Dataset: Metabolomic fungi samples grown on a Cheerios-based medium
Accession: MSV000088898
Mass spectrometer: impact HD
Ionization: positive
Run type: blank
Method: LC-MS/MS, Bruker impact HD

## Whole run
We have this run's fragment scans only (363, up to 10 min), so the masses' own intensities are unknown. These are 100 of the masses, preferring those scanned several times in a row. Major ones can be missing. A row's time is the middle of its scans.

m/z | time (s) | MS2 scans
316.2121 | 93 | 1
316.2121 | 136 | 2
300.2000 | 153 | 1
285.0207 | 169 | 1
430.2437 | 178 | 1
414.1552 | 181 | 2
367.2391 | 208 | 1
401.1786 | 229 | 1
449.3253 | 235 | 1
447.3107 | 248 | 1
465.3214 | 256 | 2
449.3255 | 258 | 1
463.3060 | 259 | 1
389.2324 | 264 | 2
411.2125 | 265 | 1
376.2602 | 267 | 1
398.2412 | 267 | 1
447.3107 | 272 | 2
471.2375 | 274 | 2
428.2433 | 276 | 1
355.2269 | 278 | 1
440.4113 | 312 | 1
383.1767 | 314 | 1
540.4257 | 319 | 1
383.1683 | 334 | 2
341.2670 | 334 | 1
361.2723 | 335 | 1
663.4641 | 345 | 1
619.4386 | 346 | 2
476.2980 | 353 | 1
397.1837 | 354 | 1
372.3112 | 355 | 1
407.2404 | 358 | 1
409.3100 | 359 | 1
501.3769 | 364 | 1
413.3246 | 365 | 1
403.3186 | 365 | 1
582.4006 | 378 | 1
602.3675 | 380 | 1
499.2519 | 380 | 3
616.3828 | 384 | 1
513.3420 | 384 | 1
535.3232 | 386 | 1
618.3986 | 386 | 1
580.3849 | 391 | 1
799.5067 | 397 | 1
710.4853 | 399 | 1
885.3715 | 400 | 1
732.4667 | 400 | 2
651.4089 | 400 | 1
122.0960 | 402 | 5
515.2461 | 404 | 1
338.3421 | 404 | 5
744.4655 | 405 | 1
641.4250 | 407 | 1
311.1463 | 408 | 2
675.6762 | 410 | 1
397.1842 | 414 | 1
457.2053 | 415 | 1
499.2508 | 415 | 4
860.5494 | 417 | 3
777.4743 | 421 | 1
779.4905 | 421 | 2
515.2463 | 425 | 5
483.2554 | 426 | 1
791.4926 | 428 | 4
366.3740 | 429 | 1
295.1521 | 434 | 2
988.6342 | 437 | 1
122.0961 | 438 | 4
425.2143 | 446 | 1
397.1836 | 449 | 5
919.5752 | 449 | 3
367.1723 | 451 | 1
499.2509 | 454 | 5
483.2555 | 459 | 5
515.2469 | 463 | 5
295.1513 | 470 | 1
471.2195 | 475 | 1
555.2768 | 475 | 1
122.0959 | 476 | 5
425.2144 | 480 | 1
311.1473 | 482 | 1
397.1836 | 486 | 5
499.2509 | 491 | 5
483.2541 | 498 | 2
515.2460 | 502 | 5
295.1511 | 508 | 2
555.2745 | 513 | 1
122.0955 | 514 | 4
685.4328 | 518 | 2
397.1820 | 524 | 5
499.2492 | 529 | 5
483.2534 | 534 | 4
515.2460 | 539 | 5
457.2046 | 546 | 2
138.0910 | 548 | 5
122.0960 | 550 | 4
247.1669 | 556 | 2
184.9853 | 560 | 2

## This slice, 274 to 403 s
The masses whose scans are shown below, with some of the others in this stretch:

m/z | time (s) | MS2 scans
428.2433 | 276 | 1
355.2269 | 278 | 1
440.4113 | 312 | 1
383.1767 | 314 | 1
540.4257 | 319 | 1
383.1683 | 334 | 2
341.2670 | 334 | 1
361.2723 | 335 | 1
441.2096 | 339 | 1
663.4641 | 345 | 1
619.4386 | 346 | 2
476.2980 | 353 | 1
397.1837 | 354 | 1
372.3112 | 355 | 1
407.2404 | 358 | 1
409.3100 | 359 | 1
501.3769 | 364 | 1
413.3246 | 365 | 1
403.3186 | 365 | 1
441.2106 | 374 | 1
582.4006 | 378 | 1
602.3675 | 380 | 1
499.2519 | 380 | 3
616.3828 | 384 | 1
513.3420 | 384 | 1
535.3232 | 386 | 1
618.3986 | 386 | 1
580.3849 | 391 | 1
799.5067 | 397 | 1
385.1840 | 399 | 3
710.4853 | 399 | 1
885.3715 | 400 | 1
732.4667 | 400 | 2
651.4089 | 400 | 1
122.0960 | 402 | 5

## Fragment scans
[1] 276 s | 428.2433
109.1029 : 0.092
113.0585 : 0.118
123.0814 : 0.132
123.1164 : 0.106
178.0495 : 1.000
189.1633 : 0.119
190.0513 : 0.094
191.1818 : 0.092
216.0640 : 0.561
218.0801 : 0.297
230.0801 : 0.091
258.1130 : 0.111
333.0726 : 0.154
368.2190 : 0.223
Likely Stachybomycin E, CC(=O)OC1CCC2(C)C(CCC(C)C23Cc2c(O)cc4c(c2O3)CN=C4O)C1(C)C or a close isomer (C25H33NO5, [M+H]+). Likely class: Isoindoles and derivatives.
Peak assignments: 113.0585 C6H9O2+; 123.1164 C9H15+; 178.0495 C9H8NO3+; 189.1633 C14H21+; 216.0640 C12H10NO3+; 218.0801 C12H12NO3+; 230.0801 C13H12NO3+ (loss of C12H22O2); 258.1130 C15H16NO3+ (loss of C10H18O2); 368.2190 C23H30NO3+ (loss of C2H4O2)

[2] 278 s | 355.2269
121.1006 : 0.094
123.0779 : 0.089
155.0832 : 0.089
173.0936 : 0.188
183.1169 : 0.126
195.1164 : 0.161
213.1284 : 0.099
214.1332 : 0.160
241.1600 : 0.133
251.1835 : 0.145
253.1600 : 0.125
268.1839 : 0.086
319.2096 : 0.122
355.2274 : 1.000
Ion formula probably C23H31O3+.
Structure candidates for C23H30O3 [M+H]+, most likely first: Melengestrol, C=C1CC2C3C=C(C)C4=CC(=O)CCC4(C)C3CCC2(C)C1(O)C(C)=O (0.06); CC12CCC(CO)=CC1=CCC1C2=CCC2(C)C1CCC21CCC(=O)O1 (0.05); CC(=O)C12OC1(C)CC1C3C=C(C)C4=CC(=O)CCC4(C)C3CCC12C (0.04); other (0.85)
Peak assignments: 121.1006 C9H13+; 183.1169 C14H15+ (loss of C9H16O3); 195.1164 C15H15+ (loss of C8H16O3); 213.1284 C15H17O+ (loss of C8H14O2); 241.1600 C17H21O+ (loss of C6H10O2); 253.1600 C18H21O+ (loss of C5H10O2); 355.2274 C23H31O3+ (precursor)

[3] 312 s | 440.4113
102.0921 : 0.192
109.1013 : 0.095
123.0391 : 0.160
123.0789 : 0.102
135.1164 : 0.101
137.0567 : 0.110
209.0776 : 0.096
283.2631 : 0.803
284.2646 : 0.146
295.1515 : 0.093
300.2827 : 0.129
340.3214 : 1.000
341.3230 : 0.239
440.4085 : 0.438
Ion formula probably C27H54NO3+. This scan alone may not settle the call.
Peak assignments: 109.1013 C8H13+; 135.1164 C10H15+; 283.2631 C18H35O2+ (loss of C9H19NO); 340.3214 C21H42NO2+ (loss of C6H12O); 440.4085 C27H54NO3+ (precursor)

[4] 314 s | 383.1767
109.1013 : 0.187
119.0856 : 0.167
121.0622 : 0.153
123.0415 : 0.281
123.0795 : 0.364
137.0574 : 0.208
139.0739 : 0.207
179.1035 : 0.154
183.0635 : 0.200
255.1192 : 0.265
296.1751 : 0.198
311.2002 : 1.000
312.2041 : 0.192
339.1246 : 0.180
Small ions: 119.0856 C9H11+, 109.1013 C8H13+.

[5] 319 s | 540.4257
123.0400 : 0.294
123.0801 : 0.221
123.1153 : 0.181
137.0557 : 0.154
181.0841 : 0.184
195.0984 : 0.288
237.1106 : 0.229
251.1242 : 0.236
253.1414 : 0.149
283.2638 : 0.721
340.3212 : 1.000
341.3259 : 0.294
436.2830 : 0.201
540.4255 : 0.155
Ion formula probably C31H58NO6+.
Peak assignments: 123.1153 C9H15+; 253.1414 C14H21O4+; 283.2638 C18H35O2+; 340.3212 C21H42NO2+; 540.4255 C31H58NO6+ (precursor)

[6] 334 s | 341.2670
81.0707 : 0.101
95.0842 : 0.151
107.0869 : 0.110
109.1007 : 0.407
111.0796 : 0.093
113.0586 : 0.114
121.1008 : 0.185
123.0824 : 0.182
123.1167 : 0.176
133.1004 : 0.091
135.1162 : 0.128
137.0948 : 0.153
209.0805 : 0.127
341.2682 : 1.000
Ion formula probably C20H37O4+.
Peak assignments: 81.0707 C6H9+; 95.0842 C7H11+; 109.1007 C8H13+; 111.0796 C7H11O+; 113.0586 C6H9O2+; 121.1008 C9H13+; 123.1167 C9H15+; 133.1004 C10H13+; 135.1162 C10H15+; 137.0948 C9H13O+; 341.2682 C20H37O4+ (precursor)

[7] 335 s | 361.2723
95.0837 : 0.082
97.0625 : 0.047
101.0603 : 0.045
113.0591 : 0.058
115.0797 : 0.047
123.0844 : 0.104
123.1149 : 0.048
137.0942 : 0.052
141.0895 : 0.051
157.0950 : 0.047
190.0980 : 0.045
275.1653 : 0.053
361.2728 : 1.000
Ion formula probably C23H37O3+. This scan alone may not settle the call.

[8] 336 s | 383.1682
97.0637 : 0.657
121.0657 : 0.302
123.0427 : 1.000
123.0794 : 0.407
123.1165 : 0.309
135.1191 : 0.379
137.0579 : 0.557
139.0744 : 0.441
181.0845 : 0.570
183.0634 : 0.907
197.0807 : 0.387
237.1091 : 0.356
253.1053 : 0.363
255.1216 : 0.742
Ion formula probably C19H27O8+.
Peak assignments: 97.0637 C6H9O+; 123.1165 C9H15+; 139.0744 C8H11O2+; 253.1053 C13H17O5+ (loss of C6H10O3)

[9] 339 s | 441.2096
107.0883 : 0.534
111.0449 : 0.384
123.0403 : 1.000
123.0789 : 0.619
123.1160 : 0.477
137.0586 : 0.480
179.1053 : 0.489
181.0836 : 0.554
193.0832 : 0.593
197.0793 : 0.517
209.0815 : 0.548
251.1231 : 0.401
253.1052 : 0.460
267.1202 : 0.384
Ion formula probably C20H34NaO9+. This scan alone may not settle the call.
Peak assignments: 111.0449 C6H7O2+; 123.1160 C9H15+; 251.1231 C12H20NaO4+ (loss of C8H14O5)

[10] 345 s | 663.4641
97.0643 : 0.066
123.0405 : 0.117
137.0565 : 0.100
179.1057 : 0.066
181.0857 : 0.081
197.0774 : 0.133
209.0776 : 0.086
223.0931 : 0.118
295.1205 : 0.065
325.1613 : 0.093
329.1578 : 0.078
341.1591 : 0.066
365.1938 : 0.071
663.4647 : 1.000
Unknown.

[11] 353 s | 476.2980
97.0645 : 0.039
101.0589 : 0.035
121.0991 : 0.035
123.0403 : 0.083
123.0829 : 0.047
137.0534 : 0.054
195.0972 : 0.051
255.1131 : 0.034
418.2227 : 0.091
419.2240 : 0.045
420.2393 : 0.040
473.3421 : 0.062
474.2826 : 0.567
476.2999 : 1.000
Ion formula probably C25H43NNaO6+.

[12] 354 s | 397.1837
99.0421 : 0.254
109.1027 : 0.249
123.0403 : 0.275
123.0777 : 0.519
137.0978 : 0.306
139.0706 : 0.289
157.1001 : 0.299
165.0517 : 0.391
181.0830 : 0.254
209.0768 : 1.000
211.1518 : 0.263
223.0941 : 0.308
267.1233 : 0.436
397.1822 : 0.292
No confident match or formula.

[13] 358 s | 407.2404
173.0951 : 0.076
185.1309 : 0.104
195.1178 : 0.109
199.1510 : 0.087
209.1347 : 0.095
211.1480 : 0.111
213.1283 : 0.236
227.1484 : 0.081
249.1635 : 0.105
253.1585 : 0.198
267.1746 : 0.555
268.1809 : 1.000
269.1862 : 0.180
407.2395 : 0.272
Ion formula probably C21H36NaO6+. This scan alone may not settle the call.
Peak assignments: 173.0951 C12H13O+; 195.1178 C15H15+; 211.1480 C16H19+; 213.1283 C15H17O+; 249.1635 C19H21+; 253.1585 C18H21O+; 267.1746 C19H23O+; 407.2395 C21H36NaO6+ (precursor)

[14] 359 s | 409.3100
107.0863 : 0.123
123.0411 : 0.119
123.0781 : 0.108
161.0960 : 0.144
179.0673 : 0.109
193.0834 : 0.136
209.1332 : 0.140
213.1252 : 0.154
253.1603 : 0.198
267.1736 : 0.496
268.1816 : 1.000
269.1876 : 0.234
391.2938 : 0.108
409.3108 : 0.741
Ion formula probably C28H41O2+.
Peak assignments: 107.0863 C8H11+; 161.0960 C11H13O+; 209.1332 C16H17+; 213.1252 C15H17O+ (loss of C13H24O); 267.1736 C19H23O+ (loss of C9H18O); 409.3108 C28H41O2+ (precursor)

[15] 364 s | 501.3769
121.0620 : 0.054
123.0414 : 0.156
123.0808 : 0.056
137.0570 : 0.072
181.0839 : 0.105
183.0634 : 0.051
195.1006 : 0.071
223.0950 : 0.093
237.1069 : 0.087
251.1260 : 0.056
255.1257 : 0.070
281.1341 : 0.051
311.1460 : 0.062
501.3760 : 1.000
Unassigned.

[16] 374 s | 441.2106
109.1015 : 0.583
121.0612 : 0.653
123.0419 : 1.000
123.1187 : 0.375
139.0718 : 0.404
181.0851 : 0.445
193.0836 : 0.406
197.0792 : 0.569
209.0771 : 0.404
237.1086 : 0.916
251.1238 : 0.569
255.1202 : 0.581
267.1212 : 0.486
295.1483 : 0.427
Likely formula C20H34O9 ([M+Na]+, ion C20H34NaO9+). This scan alone may not settle the call.
Peak assignments: 109.1015 C8H13+; 139.0718 C6H12NaO2+; 251.1238 C12H20NaO4+ (loss of C8H14O5)

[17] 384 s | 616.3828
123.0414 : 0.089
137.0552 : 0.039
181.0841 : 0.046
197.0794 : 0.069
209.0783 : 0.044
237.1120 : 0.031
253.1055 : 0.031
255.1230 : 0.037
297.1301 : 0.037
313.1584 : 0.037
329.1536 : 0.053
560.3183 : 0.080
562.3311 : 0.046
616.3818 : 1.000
Neutral losses: C4H8 to 560.3183. Ranked ion formulas (unconfirmed): C33H55NNaO8+, score 0.10.

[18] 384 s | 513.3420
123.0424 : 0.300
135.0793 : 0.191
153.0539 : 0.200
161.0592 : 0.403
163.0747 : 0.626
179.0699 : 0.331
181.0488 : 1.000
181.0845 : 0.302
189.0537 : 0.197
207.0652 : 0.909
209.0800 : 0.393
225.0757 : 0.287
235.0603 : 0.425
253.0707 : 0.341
Ion formula probably C28H49O8+.
Peak assignments: 135.0793 C9H11O+; 153.0539 C8H9O3+; 161.0592 C10H9O2+; 163.0747 C10H11O2+; 181.0488 C9H9O4+; 189.0537 C11H9O3+; 207.0652 C11H11O4+; 225.0757 C11H13O5+; 235.0603 C12H11O5+; 253.0707 C12H13O6+

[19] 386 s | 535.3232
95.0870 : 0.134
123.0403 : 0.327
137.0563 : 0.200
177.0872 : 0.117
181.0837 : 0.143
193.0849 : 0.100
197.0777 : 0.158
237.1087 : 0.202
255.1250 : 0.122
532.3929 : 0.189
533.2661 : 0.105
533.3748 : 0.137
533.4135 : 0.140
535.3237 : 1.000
Ion formula probably C28H48NaO8+. This scan alone may not settle the call.
Peak assignments: 177.0872 C9H14NaO2+; 535.3237 C28H48NaO8+ (precursor)

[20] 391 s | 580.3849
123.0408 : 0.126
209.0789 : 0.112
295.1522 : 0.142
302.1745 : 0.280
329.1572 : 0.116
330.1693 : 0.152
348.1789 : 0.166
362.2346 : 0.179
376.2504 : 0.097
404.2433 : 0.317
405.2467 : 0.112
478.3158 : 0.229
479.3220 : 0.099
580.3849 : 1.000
Unknown.

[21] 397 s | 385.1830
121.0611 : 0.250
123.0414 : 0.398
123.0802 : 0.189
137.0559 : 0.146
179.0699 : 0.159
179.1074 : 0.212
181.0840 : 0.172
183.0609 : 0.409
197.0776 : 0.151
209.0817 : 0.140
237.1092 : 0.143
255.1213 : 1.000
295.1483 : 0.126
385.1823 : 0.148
Ion formula probably C19H29O8+. This scan alone may not settle the call.
Peak assignments: 179.1074 C11H15O2+; 385.1823 C19H29O8+ (precursor)

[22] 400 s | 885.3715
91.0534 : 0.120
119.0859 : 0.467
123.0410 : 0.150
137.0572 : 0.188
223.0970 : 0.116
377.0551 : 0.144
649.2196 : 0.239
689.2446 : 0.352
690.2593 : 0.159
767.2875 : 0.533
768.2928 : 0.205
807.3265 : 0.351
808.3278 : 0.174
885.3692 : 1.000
Ion formula probably C53H59O8P2+.
Structure candidates for C53H58O8P2 [M+H]+, most likely first: CC(C)(c1ccccc1)c1ccc(OP2(=O)OCC3(CO2)COP(=O)(Oc2ccc(C(C)(C)c4ccccc4)cc2C(C)(C)c2ccccc2)OC3)c(C(C)(C)c2ccccc2)c1 (0.54); other (0.46)
Peak assignments: 91.0534 C7H7+; 119.0859 C9H11+; 885.3692 C53H59O8P2+ (precursor)

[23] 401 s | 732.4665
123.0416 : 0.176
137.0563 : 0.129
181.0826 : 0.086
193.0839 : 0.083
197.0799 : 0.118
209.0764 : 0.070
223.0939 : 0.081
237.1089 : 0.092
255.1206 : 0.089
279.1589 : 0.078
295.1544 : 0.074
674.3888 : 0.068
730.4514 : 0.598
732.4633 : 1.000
Ranked ion formulas (unconfirmed): C39H67NNaO10+, score 0.11.

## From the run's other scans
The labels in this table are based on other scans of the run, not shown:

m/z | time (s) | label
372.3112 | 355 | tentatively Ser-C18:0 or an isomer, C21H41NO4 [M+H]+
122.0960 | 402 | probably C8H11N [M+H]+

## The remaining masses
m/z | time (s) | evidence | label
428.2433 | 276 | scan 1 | likely Stachybomycin E or an isomer, C25H33NO5 [M+H]+
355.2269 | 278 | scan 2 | tentatively C23H31O3+
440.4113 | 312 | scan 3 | tentatively C27H54NO3+
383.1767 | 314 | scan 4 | unknown
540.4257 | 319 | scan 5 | tentatively C31H58NO6+
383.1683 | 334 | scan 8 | tentatively C19H27O8+
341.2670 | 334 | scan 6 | tentatively C20H37O4+
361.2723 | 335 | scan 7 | tentatively C23H37O3+
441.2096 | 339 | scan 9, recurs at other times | tentatively C20H34NaO9+ (perhaps background, or a peak's tail)
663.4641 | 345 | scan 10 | unknown
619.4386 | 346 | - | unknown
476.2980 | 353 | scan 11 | tentatively C25H43NNaO6+
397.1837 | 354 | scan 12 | unknown
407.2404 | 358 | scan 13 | tentatively C21H36NaO6+
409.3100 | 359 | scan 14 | tentatively C28H41O2+
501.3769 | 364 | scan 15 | unknown
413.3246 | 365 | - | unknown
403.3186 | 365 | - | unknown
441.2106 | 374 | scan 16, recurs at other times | probably C20H34O9 [M+Na]+ (perhaps background, or a peak's tail)
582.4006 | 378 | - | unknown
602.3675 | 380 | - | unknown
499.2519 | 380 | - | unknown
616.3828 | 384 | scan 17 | unknown
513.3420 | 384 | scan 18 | tentatively C28H49O8+
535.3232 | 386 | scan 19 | tentatively C28H48NaO8+
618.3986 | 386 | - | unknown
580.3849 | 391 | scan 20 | unknown
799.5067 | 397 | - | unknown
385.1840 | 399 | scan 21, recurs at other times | tentatively C19H29O8+ (perhaps background, or a peak's tail)
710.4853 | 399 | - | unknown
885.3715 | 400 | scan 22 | tentatively C53H59O8P2+
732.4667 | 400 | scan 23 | unknown
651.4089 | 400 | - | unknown